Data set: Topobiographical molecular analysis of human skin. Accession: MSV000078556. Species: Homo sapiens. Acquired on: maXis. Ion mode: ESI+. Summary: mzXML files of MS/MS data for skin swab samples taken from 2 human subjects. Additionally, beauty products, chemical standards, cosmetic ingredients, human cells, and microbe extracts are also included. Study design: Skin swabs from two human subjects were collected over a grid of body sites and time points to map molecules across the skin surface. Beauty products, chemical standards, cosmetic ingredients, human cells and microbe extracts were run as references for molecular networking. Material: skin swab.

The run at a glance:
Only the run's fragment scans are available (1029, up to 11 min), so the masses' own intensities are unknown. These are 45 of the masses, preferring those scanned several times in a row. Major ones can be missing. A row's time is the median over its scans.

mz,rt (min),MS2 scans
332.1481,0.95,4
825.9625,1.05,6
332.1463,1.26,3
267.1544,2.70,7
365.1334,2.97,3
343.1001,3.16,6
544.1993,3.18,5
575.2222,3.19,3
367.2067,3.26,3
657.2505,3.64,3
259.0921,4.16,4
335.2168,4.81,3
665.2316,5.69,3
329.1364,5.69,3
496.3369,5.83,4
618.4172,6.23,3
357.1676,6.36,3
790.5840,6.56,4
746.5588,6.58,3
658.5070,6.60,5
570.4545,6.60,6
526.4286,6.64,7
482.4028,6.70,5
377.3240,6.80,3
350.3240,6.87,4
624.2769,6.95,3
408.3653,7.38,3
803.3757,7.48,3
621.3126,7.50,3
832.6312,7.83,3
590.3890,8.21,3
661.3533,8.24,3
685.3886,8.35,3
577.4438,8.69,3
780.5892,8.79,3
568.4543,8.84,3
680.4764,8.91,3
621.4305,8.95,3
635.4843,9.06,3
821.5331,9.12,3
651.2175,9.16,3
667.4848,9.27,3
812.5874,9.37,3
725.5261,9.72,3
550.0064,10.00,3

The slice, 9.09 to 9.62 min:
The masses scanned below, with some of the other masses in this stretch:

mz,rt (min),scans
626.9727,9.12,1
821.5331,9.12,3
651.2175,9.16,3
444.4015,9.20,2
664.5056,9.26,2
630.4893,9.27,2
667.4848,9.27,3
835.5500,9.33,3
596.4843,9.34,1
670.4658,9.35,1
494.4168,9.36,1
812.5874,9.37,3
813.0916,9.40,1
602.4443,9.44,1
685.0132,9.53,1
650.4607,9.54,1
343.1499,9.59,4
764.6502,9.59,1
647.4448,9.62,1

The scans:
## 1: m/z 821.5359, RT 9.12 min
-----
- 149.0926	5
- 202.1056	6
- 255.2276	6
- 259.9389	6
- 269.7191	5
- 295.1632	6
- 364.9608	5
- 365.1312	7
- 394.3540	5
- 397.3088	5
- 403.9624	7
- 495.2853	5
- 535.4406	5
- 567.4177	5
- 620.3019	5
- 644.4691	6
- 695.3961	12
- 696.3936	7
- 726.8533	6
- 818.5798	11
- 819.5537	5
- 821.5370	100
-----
C44H78NaO12+; most likely C44H78O12 as [M+Na]+. No structure assigned. This ion alone may not settle the call.
Fragment ions:
- 821.5370 C44H78NaO12+ precursor
- 695.3961 C35H60NaO12+
- 535.4406 C35H60NaO2+
- 495.2853 C25H44NaO8+
- 295.1632 C18H24NaO2+
- 255.2276 C16H31O2+
- 149.0926 C8H14NaO+

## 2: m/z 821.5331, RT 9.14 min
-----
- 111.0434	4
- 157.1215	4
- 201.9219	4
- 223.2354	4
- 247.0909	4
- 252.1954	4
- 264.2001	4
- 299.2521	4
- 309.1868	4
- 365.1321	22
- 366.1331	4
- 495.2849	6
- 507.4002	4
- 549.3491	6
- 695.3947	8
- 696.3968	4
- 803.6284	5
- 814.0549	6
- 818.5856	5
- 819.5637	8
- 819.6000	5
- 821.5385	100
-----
Tentative composition C44H78NaO12+. This ion alone may not settle the call.

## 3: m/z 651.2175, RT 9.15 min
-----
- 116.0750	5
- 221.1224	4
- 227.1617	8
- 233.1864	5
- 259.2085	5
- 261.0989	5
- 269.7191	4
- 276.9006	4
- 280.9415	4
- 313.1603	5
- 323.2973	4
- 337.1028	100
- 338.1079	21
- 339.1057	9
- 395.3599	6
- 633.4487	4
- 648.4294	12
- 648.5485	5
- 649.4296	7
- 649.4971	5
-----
Tentative composition C36H36NaO10+. A better scan would help confirm this.

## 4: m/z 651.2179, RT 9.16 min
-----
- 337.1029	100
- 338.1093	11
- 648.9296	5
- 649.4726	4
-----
Tentative composition C36H36NaO10+. A better scan would help confirm this.

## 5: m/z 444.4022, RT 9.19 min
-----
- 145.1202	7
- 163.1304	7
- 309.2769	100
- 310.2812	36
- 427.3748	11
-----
Composition C26H54NO4+; not identified further. Much of the strong signal is not assigned to this ion.

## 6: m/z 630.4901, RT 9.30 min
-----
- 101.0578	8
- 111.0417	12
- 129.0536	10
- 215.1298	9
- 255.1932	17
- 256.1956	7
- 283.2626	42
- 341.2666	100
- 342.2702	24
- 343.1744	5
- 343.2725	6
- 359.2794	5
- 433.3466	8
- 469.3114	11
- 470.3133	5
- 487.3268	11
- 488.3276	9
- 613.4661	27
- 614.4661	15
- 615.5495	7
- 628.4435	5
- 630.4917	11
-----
C35H68NO8+; most likely C35H64O8 as [M+NH4]+. No structure assigned. A better scan would help confirm this.
Fragment ions:
- 630.4917 C35H68NO8+ precursor
- 614.4661 C34H64NO8+ loss of CH4
- 613.4661 C35H65O8+ loss of NH3
- 487.3268 C26H47O8+
- 433.3466 C24H49O6+
- 359.2794 C20H39O5+
- 343.1744 C17H27O7+
- 341.2666 C20H37O4+
- 283.2626 C18H35O2+
- 255.1932 C15H27O3+
- 129.0536 C6H9O3+
- 111.0417 C6H7O2+
- 101.0578 C5H9O2+

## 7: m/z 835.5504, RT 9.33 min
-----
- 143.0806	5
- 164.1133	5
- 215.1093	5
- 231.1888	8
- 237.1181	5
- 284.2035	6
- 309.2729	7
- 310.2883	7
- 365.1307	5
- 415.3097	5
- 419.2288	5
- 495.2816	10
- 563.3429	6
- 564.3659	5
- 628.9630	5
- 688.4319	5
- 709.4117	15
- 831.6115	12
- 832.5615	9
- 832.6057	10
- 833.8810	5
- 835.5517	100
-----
C45H80NaO12+; most likely C45H80O12 as [M+Na]+. No structure assigned. This ion alone may not settle the call.
Fragment ions:
- 835.5517 C45H80NaO12+ precursor
- 709.4117 C36H62NaO12+
- 495.2816 C23H43O11+
- 309.2729 C18H38NaO2+

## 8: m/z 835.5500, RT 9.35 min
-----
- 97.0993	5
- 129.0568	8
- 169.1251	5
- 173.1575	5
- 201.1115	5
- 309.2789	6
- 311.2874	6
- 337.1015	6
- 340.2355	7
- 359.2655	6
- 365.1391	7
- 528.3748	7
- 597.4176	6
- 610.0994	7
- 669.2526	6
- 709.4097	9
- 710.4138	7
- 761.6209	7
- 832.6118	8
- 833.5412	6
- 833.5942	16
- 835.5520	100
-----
Tentative composition C45H80NaO12+. This ion alone may not settle the call.

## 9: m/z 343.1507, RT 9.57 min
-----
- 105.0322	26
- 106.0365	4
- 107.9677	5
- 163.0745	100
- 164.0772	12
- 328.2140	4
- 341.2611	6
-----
Likely Di(propylene glycol) dibenzoate, CC(COCC(C)OC(=O)c1ccccc1)OC(=O)c1ccccc1 or a close isomer (C20H22O5, [M+H]+).
Possible structures for C20H22O5 [M+H]+ (probability):
- Di(propylene glycol) dibenzoate, CC(COCC(C)OC(=O)c1ccccc1)OC(=O)c1ccccc1: 31%
- 2-(2-benzoyloxypropoxy)propyl benzoate, CC(COC(=O)c1ccccc1)OCC(C)OC(=O)c1ccccc1: 11%
- 3-(3-benzoyloxypropoxy)propyl benzoate, O=C(OCCCOCCCOC(=O)c1ccccc1)c1ccccc1: 10%
- 2-(1-benzoyloxypropan-2-yloxy)propyl benzoate, CC(COC(=O)c1ccccc1)OC(C)COC(=O)c1ccccc1: 9%
- other: 39%
Fragment ions:
- 163.0745 C10H11O2+
- 105.0322 C7H5O+

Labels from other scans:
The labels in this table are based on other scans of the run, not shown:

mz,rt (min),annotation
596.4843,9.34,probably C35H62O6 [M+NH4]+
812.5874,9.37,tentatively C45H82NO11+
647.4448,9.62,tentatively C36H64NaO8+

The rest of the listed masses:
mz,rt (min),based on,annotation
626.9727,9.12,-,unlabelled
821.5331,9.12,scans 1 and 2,probably C44H78O12 [M+Na]+
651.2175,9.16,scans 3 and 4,tentatively C36H36NaO10+
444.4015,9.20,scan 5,probably C26H54NO4+ (the spectrum may be mixed)
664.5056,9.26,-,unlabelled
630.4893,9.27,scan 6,probably C35H64O8 [M+NH4]+
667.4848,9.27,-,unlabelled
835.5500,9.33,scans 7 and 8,probably C45H80O12 [M+Na]+
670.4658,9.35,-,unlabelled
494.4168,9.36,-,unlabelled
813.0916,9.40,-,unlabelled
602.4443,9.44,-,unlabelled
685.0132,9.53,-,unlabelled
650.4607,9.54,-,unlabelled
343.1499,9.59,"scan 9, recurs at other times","likely Di(propylene glycol) dibenzoate or an isomer, C20H22O5 [M+H]+, usually a lab contaminant (perhaps background, or a peak's tail)"
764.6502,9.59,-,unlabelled